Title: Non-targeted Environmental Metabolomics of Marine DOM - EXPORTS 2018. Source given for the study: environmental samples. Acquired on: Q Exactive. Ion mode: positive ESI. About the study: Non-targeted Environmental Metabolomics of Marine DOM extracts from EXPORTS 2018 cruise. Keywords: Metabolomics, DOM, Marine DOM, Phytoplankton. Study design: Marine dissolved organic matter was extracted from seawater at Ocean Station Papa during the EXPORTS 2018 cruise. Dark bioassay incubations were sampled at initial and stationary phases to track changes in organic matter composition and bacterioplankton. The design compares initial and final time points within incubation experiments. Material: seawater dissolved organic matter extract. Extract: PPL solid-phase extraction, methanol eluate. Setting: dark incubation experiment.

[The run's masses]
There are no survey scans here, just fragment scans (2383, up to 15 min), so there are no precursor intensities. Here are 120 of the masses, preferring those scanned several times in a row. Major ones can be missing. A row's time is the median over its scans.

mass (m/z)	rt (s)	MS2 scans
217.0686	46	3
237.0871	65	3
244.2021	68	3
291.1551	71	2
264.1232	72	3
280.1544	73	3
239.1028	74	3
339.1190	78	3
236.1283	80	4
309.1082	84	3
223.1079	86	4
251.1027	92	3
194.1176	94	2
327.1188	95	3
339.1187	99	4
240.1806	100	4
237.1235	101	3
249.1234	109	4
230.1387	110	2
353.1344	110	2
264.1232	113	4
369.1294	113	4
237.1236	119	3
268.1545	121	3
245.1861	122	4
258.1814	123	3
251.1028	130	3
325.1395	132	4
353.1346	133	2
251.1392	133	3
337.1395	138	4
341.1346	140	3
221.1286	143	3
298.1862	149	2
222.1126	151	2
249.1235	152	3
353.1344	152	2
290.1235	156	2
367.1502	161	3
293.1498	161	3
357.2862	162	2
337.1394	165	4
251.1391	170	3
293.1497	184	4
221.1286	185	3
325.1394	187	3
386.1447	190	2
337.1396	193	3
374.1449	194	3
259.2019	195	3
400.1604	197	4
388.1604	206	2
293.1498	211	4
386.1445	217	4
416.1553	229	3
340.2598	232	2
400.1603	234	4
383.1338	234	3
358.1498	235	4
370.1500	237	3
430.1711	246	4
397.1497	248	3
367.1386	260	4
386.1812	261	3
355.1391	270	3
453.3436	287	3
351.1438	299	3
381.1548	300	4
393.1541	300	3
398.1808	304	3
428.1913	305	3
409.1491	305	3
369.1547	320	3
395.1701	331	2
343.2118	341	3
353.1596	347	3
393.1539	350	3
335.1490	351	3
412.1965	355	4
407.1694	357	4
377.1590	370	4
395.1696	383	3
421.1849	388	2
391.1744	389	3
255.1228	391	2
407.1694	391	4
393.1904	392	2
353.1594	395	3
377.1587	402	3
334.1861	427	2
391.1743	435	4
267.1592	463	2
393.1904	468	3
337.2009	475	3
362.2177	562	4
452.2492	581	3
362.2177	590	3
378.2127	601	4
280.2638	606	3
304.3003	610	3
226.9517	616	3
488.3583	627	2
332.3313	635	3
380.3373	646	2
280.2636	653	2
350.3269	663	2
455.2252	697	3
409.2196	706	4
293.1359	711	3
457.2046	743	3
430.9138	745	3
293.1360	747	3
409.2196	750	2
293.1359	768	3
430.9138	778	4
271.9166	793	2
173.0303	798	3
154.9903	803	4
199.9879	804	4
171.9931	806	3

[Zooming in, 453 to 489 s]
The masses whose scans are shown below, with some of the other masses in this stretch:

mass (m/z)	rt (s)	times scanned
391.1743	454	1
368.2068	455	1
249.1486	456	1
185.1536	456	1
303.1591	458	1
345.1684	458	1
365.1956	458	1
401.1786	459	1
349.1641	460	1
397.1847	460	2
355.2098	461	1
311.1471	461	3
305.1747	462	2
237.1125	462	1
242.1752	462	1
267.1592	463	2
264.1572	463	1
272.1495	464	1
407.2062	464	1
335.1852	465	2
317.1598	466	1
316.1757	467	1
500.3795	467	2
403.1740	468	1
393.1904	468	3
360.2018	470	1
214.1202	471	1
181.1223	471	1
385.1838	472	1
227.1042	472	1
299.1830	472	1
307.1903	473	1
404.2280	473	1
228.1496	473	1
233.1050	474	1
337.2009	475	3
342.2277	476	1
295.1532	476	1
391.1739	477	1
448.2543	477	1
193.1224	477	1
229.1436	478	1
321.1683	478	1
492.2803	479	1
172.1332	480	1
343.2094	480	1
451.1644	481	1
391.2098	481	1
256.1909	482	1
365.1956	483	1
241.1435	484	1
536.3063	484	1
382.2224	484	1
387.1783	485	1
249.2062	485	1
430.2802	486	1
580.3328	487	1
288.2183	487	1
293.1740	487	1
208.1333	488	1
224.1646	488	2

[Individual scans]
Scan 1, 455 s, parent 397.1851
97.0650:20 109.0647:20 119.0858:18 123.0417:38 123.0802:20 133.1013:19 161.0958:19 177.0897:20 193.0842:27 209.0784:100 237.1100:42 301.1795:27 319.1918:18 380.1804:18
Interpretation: Ion C18H30NaO8+, likely [M+Na]+ of C18H30O8; structure open. A better scan would help confirm this.
Peaks: m/z 97.0650 C6H9O+; m/z 109.0647 C7H9O+; m/z 119.0858 C9H11+; m/z 123.0417 C5H8NaO2+; m/z 133.1013 C10H13+; m/z 161.0958 C11H13O+; m/z 177.0897 C9H14NaO2+; m/z 193.0842 C9H14NaO3+; m/z 209.0784 C9H14NaO4+; m/z 237.1100 C11H18NaO4+; m/z 380.1804 C18H29NaO7+•

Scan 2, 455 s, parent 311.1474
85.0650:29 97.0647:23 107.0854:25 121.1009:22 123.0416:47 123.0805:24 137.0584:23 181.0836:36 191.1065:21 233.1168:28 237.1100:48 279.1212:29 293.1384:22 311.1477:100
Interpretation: Ion formula probably C14H24NaO6+. A better scan would help confirm this.
Peaks: m/z 85.0650 C5H9O+; m/z 97.0647 C6H9O+; m/z 107.0854 C8H11+; m/z 121.1009 C9H13+; m/z 123.0416 C5H8NaO2+; m/z 137.0584 C6H10NaO2+; m/z 181.0836 C8H14NaO3+; m/z 191.1065 C12H15O2+; m/z 233.1168 C14H17O3+; m/z 237.1100 C11H18NaO4+; m/z 279.1212 C13H20NaO5+; m/z 311.1477 precursor

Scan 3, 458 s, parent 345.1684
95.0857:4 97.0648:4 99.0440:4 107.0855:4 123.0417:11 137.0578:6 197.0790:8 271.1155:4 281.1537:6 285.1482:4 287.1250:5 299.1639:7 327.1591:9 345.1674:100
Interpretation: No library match. No confident formula. Losses from the precursor: CH2O2 to 299.1639, C2H4O2 to 285.1482. Small ions: 107.0855 C8H11+, 99.0440 C5H7O2+, 97.0648 C6H9O+, 95.0857 C7H11+.

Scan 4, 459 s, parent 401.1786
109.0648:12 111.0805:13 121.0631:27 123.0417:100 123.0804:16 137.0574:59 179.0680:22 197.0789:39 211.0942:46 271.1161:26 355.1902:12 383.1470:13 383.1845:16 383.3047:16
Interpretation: Ion C17H30NaO9+, likely [M+Na]+ of C17H30O9; structure open. A better scan would help confirm this.
Peaks: m/z 109.0648 C7H9O+; m/z 111.0805 C7H11O+; m/z 121.0631 C6H10NaO+; m/z 123.0417 C5H8NaO2+; m/z 137.0574 C6H10NaO2+; m/z 179.0680 C8H12NaO3+; m/z 197.0789 C8H14NaO4+; m/z 211.0942 C9H16NaO4+; m/z 271.1161 C11H20NaO6+

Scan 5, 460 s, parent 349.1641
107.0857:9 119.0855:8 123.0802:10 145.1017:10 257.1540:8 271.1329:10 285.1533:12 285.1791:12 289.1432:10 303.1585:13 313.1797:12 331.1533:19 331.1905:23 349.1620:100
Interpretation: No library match. No confident formula. Losses from the precursor: H2O to 331.1533, CH2O2 to 303.1585, C2H4O2 to 289.1432. Small ions: 145.1017 C11H13+, 119.0855 C9H11+, 107.0857 C8H11+.

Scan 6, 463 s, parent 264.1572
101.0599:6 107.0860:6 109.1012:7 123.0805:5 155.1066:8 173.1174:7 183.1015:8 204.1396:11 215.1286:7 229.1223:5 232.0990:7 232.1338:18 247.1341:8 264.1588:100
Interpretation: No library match. No confident formula. Small ions: 173.1174 C9H17O3+, 155.1066 C9H15O2+, 109.1012 C8H13+, 107.0860 C8H11+, 101.0599 C5H9O2+.

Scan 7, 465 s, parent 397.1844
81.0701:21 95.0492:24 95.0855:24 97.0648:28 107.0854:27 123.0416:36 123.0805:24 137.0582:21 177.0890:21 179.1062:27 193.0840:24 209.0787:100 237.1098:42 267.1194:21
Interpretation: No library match. No confident formula. Small ions: 107.0854 C8H11+, 97.0648 C6H9O+, 95.0855 C7H11+, 95.0492 C6H7O+, 81.0701 C6H9+.

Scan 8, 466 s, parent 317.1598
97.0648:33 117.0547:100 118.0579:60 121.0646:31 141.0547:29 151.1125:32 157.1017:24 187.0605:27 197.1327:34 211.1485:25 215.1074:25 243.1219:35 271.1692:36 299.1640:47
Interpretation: Ion formula probably C15H25O7+.
Peaks: m/z 97.0648 C6H9O+; m/z 117.0547 C5H9O3+; m/z 121.0646 C8H9O+; m/z 141.0547 C7H9O3+; m/z 151.1125 C10H15O+; m/z 157.1017 C12H13+; m/z 187.0605 C8H11O5+; m/z 215.1074 C14H15O2+; m/z 243.1219 C12H19O5+

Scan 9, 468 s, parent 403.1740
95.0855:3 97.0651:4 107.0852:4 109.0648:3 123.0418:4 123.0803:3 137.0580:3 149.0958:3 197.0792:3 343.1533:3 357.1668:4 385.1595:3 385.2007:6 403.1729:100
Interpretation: Ion formula probably C20H28NaO7+. A better scan would help confirm this.
Peaks: m/z 95.0855 C7H11+; m/z 97.0651 C6H9O+; m/z 107.0852 C8H11+; m/z 109.0648 C7H9O+; m/z 123.0418 C5H8NaO2+; m/z 137.0580 C6H10NaO2+; m/z 149.0958 C10H13O+; m/z 197.0792 C8H14NaO4+; m/z 343.1533 C20H23O5+; m/z 357.1668 C19H26NaO5+; m/z 403.1729 precursor

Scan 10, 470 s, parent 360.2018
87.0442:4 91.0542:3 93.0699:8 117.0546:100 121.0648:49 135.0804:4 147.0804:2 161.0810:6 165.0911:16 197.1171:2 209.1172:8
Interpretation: [M+NH4]+ of C17H26O7, probably COC(=O)COCCOCCOCCOCCOc1ccccc1. Likely class: Phenol ethers.
Peaks: m/z 87.0442 C4H7O2+; m/z 93.0699 C7H9+; m/z 117.0546 C5H9O3+ (piece *CCOCC(=O)OC); m/z 121.0648 C8H9O+ (piece *CCOc1ccccc1); m/z 161.0810 C7H13O4+ (piece *CCOCCOCC(=O)OC); m/z 165.0911 C10H13O2+ (piece *CCOCCOc1ccccc1); m/z 209.1172 C12H17O3+ (piece *CCOCCOCCOc1ccccc1)
Chance of each structure for C17H26O7 [M+NH4]+: COC(=O)COCCOCCOCCOCCOc1ccccc1: 0.72; none of these: 0.28

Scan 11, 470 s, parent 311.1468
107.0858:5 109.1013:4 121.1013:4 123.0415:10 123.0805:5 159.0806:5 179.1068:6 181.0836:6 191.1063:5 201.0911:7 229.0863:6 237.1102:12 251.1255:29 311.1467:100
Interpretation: Ion formula probably C14H24NaO6+.
Peaks: m/z 107.0858 C8H11+; m/z 109.1013 C8H13+; m/z 121.1013 C9H13+; m/z 123.0415 C5H8NaO2+; m/z 159.0806 C11H11O+; m/z 179.1068 C11H15O2+; m/z 181.0836 C8H14NaO3+; m/z 191.1063 C12H15O2+; m/z 201.0911 C13H13O2+; m/z 237.1102 C11H18NaO4+; m/z 251.1255 C12H20NaO4+; m/z 311.1467 precursor

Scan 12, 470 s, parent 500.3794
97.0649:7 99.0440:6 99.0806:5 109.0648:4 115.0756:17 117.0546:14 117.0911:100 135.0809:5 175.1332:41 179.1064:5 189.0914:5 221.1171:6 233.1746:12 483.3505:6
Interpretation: [M+NH4]+ of C24H50O9, probably PPG (8), CC(O)COC(C)COC(C)COC(C)COC(C)COC(C)COC(C)COC(C)CO. Likely class: Organooxygen compounds.
Peaks: m/z 97.0649 C6H9O+; m/z 99.0440 C5H7O2+; m/z 99.0806 C6H11O+; m/z 109.0648 C7H9O+; m/z 115.0756 C6H11O2+; m/z 117.0546 C5H9O3+; m/z 117.0911 C6H13O2+; m/z 135.0809 C9H11O+; m/z 175.1332 C9H19O3+; m/z 179.1064 C11H15O2+; m/z 189.0914 C12H13O2+; m/z 221.1171 C13H17O3+; m/z 233.1746 C12H25O4+
Chance of each structure for C24H50O9 [M+NH4]+: PPG (8), CC(O)COC(C)COC(C)COC(C)COC(C)COC(C)COC(C)COC(C)CO: 0.73; OCCCOCCCOCCCOCCCOCCCOCCCOCCCOCCCO: 0.05; CC(O)COC(C)COC(C)COC(C)COCC(C)OCC(C)OCC(C)OCC(C)O: 0.04; none of these: 0.18

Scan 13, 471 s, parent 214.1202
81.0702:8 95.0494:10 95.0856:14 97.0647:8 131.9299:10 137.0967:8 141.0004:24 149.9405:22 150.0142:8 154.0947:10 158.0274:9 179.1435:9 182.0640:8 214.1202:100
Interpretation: Ion formula C12H17NNaO+; adduct and structure open. This ion alone may not settle the call.

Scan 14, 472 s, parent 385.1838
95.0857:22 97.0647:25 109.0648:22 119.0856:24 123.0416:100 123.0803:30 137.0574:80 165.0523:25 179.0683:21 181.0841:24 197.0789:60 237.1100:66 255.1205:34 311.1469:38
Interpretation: Ion formula probably C17H30NaO8+.
Peaks: m/z 95.0857 C7H11+; m/z 97.0647 C6H9O+; m/z 109.0648 C7H9O+; m/z 119.0856 C9H11+; m/z 123.0416 C5H8NaO2+; m/z 137.0574 C6H10NaO2+; m/z 165.0523 C7H10NaO3+; m/z 179.0683 C8H12NaO3+; m/z 181.0841 C8H14NaO3+; m/z 197.0789 C8H14NaO4+; m/z 237.1100 C11H18NaO4+; m/z 255.1205 C11H20NaO5+; m/z 311.1469 C14H24NaO6+

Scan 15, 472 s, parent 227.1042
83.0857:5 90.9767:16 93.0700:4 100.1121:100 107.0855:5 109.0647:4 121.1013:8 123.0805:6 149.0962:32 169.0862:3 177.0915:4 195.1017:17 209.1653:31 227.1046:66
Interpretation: Ion formula C13H16NaO2+; adduct and structure open. This ion alone may not settle the call. Much of the strong signal is not assigned to this ion.

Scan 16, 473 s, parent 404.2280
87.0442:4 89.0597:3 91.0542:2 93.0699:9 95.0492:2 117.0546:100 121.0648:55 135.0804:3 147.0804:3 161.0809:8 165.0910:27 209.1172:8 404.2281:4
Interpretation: [M+NH4]+ of C19H30O8; best candidate, uncertain: COC(=O)COCCOCCOCCOCCOCCOc1ccccc1. Likely class: Phenol ethers.
Peaks: m/z 87.0442 C4H7O2+; m/z 93.0699 C7H9+; m/z 117.0546 C5H9O3+; m/z 121.0648 C8H9O+; m/z 161.0809 C7H13O4+; m/z 165.0910 C10H13O2+; m/z 209.1172 C12H17O3+; m/z 404.2281 precursor
Chance of each structure for C19H30O8 [M+NH4]+: COC(=O)COCCOCCOCCOCCOCCOc1ccccc1: 0.69; none of these: 0.31

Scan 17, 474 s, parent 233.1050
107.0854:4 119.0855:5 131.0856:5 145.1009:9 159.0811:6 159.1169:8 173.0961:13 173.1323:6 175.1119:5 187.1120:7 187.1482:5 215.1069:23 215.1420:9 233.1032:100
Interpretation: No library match. No confident formula. Small ions: 159.1169 C12H15+, 131.0856 C10H11+, 107.0854 C8H11+.

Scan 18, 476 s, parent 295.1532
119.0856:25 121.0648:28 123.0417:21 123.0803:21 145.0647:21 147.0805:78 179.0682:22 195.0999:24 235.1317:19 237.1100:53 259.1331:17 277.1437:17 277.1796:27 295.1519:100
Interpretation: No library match. No confident formula. Losses from the precursor: H2O to 277.1437, 2 H2O to 259.1331, C2H4O2 to 235.1317. Small ions: 121.0648 C8H9O+, 119.0856 C9H11+.

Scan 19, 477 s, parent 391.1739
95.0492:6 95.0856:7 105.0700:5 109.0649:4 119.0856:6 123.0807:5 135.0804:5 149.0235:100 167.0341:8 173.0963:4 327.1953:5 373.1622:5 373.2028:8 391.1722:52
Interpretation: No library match. Formula candidates: C19H28NaO7+ 0.24. Small ions: 119.0856 C9H11+, 105.0700 C8H9+, 95.0856 C7H11+, 95.0492 C6H7O+.

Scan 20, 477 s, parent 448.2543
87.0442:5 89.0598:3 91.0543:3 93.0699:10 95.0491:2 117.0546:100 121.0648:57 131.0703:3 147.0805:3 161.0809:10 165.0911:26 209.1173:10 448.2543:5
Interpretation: [M+NH4]+ of C21H34O9, probably COC(=O)COCCOCCOCCOCCOCCOCCOc1ccccc1. Likely class: Phenol ethers.
Peaks: m/z 87.0442 C4H7O2+; m/z 93.0699 C7H9+; m/z 117.0546 C5H9O3+ (piece *CCOCC(=O)OC); m/z 121.0648 C8H9O+ (piece *CCOc1ccccc1); m/z 161.0809 C7H13O4+ (piece *CCOCCOCC(=O)OC); m/z 165.0911 C10H13O2+ (piece *CCOCCOc1ccccc1); m/z 209.1173 C12H17O3+ (piece *CCOCCOCCOc1ccccc1); m/z 448.2543 precursor
Chance of each structure for C21H34O9 [M+NH4]+: COC(=O)COCCOCCOCCOCCOCCOCCOc1ccccc1: 0.72; none of these: 0.28

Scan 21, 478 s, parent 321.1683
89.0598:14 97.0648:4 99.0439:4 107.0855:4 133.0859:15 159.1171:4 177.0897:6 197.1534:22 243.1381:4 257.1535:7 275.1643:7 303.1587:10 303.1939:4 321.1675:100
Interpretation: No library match. No confident formula. Losses from the precursor: H2O to 303.1587. Small ions: 159.1171 C12H15+, 133.0859 C6H13O3+, 107.0855 C8H11+, 99.0439 C5H7O2+, 97.0648 C6H9O+, 89.0598 C4H9O2+.

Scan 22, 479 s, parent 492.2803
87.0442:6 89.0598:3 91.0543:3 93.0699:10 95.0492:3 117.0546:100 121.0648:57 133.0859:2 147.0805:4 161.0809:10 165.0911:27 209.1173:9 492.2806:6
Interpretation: [M+NH4]+ of C23H38O10; best candidate, uncertain: COC(=O)COCCOCCOCCOCCOCCOCCOCCOc1ccccc1. Likely class: Phenol ethers.
Peaks: m/z 87.0442 C4H7O2+; m/z 93.0699 C7H9+; m/z 117.0546 C5H9O3+; m/z 121.0648 C8H9O+; m/z 147.0805 C10H11O+; m/z 161.0809 C7H13O4+; m/z 165.0911 C10H13O2+; m/z 209.1173 C12H17O3+; m/z 492.2806 precursor
Chance of each structure for C23H38O10 [M+NH4]+: COC(=O)COCCOCCOCCOCCOCCOCCOCCOc1ccccc1: 0.64; O=C(O)CCOCCOCCOCCOCCOCCOCCOCCOc1ccccc1: 0.04; none of these: 0.32

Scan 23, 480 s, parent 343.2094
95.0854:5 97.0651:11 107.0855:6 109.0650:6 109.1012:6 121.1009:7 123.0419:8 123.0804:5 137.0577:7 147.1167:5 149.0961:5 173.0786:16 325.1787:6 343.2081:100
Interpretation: Ion formula probably C16H32NaO6+. A better scan would help confirm this.
Peaks: m/z 95.0854 C7H11+; m/z 97.0651 C6H9O+; m/z 107.0855 C8H11+; m/z 109.0650 C7H9O+; m/z 109.1012 C8H13+; m/z 121.1009 C9H13+; m/z 123.0419 C5H8NaO2+; m/z 137.0577 C6H10NaO2+; m/z 147.1167 C11H15+; m/z 149.0961 C10H13O+; m/z 173.0786 C6H14NaO4+; m/z 343.2081 precursor

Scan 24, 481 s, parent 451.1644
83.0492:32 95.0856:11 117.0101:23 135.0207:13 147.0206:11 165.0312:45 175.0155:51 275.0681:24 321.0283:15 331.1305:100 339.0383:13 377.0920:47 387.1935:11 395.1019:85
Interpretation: Ion formula probably C19H33O8P2+.
Peaks: m/z 83.0492 C5H7O+; m/z 95.0856 C7H11+; m/z 135.0207 C4H8O3P+; m/z 147.0206 C5H8O3P+; m/z 165.0312 C5H10O4P+; m/z 175.0155 C6H8O4P+; m/z 321.0283 C11H15O7P2+; m/z 377.0920 C15H23O7P2+; m/z 395.1019 C15H25O8P2+

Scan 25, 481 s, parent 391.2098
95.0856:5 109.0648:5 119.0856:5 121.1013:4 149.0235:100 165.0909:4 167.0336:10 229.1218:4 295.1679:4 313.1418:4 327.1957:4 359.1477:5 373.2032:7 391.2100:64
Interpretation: Ion C22H31O6+, likely [M+H]+ of C22H30O6; structure open.
Peaks: m/z 95.0856 C7H11+; m/z 109.0648 C7H9O+; m/z 119.0856 C9H11+; m/z 121.1013 C9H13+; m/z 149.0235 C8H5O3+; m/z 165.0909 C10H13O2+; m/z 167.0336 C8H7O4+; m/z 229.1218 C15H17O2+; m/z 327.1957 C21H27O3+; m/z 391.2100 precursor

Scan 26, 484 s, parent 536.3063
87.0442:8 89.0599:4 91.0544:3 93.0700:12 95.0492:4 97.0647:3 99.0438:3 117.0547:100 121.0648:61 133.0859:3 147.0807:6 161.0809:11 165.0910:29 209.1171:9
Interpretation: [M+NH4]+ of C25H42O11; best candidate, uncertain: COC(=O)COCCOCCOCCOCCOCCOCCOCCOCCOc1ccccc1. Likely class: Phenol ethers.
Peaks: m/z 87.0442 C4H7O2+; m/z 93.0700 C7H9+; m/z 95.0492 C6H7O+; m/z 117.0547 C5H9O3+; m/z 121.0648 C8H9O+; m/z 147.0807 C10H11O+; m/z 161.0809 C7H13O4+; m/z 165.0910 C10H13O2+; m/z 209.1171 C12H17O3+
Chance of each structure for C25H42O11 [M+NH4]+: COC(=O)COCCOCCOCCOCCOCCOCCOCCOCCOc1ccccc1: 0.56; O=C(O)CCOCCOCCOCCOCCOCCOCCOCCOCCOc1ccccc1: 0.08; none of these: 0.36

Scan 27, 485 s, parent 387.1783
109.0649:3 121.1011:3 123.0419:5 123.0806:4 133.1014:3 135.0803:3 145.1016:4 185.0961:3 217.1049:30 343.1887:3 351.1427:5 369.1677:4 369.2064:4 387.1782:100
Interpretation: Ion C20H28NaO6+, likely [M+Na]+ of C20H28O6; structure open.
Peaks: m/z 109.0649 C7H9O+; m/z 121.1011 C9H13+; m/z 123.0419 C5H8NaO2+; m/z 133.1014 C10H13+; m/z 135.0803 C9H11O+; m/z 145.1016 C11H13+; m/z 185.0961 C13H13O+; m/z 217.1049 C8H18NaO5+; m/z 343.1887 C19H28NaO4+; m/z 369.1677 C20H26NaO5+; m/z 387.1782 precursor

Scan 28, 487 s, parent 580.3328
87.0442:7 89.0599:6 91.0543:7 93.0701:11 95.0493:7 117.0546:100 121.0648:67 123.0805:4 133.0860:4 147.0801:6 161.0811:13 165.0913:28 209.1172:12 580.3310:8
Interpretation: [M+NH4]+ of C27H46O12; best candidate, uncertain: COC(=O)COCCOCCOCCOCCOCCOCCOCCOCCOCCOc1ccccc1. Likely class: Phenol ethers.
Peaks: m/z 87.0442 C4H7O2+; m/z 89.0599 C4H9O2+; m/z 91.0543 C7H7+; m/z 93.0701 C7H9+; m/z 95.0493 C6H7O+; m/z 117.0546 C5H9O3+; m/z 121.0648 C8H9O+; m/z 147.0801 C10H11O+; m/z 161.0811 C7H13O4+; m/z 165.0913 C10H13O2+; m/z 209.1172 C12H17O3+; m/z 580.3310 precursor
Chance of each structure for C27H46O12 [M+NH4]+: COC(=O)COCCOCCOCCOCCOCCOCCOCCOCCOCCOc1ccccc1: 0.57; O=C(O)CCOCCOCCOCCOCCOCCOCCOCCOCCOCCOc1ccccc1: 0.06; none of these: 0.37

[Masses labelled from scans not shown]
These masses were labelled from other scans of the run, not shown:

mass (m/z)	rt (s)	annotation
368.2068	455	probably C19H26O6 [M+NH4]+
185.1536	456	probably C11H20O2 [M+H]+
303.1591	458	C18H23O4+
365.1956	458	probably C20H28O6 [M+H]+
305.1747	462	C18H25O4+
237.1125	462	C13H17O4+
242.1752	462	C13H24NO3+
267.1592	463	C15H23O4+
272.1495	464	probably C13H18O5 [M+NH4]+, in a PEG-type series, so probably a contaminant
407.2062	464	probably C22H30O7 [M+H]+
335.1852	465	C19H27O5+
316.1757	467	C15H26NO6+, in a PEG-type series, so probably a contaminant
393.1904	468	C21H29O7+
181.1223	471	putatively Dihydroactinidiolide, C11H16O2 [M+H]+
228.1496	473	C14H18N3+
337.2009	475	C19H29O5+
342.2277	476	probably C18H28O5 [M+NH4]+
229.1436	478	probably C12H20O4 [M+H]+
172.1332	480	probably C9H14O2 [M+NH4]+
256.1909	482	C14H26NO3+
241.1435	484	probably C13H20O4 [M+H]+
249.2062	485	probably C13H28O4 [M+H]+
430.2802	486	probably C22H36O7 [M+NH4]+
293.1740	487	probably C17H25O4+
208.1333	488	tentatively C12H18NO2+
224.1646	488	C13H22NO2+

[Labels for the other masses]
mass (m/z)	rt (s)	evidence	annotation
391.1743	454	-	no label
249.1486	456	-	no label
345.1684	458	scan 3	no label
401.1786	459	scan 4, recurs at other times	probably C17H30O9 [M+Na]+ (perhaps background, or a peak's tail)
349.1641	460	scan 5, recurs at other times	no label (perhaps background, or a peak's tail)
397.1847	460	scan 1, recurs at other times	probably C18H30O8 [M+Na]+ (perhaps background, or a peak's tail)
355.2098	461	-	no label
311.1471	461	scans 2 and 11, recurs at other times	tentatively C14H24NaO6+ (perhaps background, or a peak's tail)
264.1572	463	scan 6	no label
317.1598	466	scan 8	tentatively C15H25O7+
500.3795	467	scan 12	likely PPG (8), C24H50O9 [M+NH4]+, usually a lab contaminant
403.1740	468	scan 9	tentatively C20H28NaO7+
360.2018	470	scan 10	likely COC(=O)COCCOCCOCCOCCOc1ccccc1, C17H26O7 [M+NH4]+, usually a lab contaminant
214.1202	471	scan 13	probably C12H17NNaO+
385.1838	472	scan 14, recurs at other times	tentatively C17H30NaO8+ (perhaps background, or a peak's tail)
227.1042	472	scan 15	probably C13H16NaO2+ (the spectrum may be mixed)
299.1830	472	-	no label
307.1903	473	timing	probably [M+H-H2O]+ of the molecule that gives 342.2277 (C18H28O5)
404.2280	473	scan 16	tentatively COC(=O)COCCOCCOCCOCCOCCOc1ccccc1, C19H30O8 [M+NH4]+, usually a lab contaminant
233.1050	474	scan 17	no label
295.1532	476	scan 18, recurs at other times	no label (perhaps background, or a peak's tail)
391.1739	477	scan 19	no label
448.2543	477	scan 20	likely COC(=O)COCCOCCOCCOCCOCCOCCOc1ccccc1, C21H34O9 [M+NH4]+, usually a lab contaminant
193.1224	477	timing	probably [M+H-2H2O]+ of the molecule that gives 229.1436 (C12H20O4)
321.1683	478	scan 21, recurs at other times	no label (perhaps background, or a peak's tail)
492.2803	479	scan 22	tentatively COC(=O)COCCOCCOCCOCCOCCOCCOCCOc1ccccc1, C23H38O10 [M+NH4]+, usually a lab contaminant
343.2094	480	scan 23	tentatively C16H32NaO6+
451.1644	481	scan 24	tentatively C19H33O8P2+
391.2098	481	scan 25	probably C22H30O6 [M+H]+
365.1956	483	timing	probably [M+H]+ of the molecule that gives 387.1783 (C20H28O6)
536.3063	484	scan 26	tentatively COC(=O)COCCOCCOCCOCCOCCOCCOCCOCCOc1ccccc1, C25H42O11 [M+NH4]+, usually a lab contaminant
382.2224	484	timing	probably [M+NH4]+ of the molecule that gives 387.1783 (C20H28O6)
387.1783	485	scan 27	probably C20H28O6 [M+Na]+
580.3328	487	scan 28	tentatively COC(=O)COCCOCCOCCOCCOCCOCCOCCOCCOCCOc1ccccc1, C27H46O12 [M+NH4]+, usually a lab contaminant
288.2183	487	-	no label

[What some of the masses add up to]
- At 476 s, 2 masses probably come from one molecule, C18H28O5: 342.2277 [M+NH4]+ and 307.1903 [M+H-H2O]+.
- At 478 s, 2 masses probably come from one molecule, C12H20O4: 229.1436 [M+H]+ and 193.1224 [M+H-2H2O]+.
- At 485 s, 3 masses probably come from one molecule, C20H28O6: 387.1783 [M+Na]+, 365.1956 [M+H]+ and 382.2224 [M+NH4]+.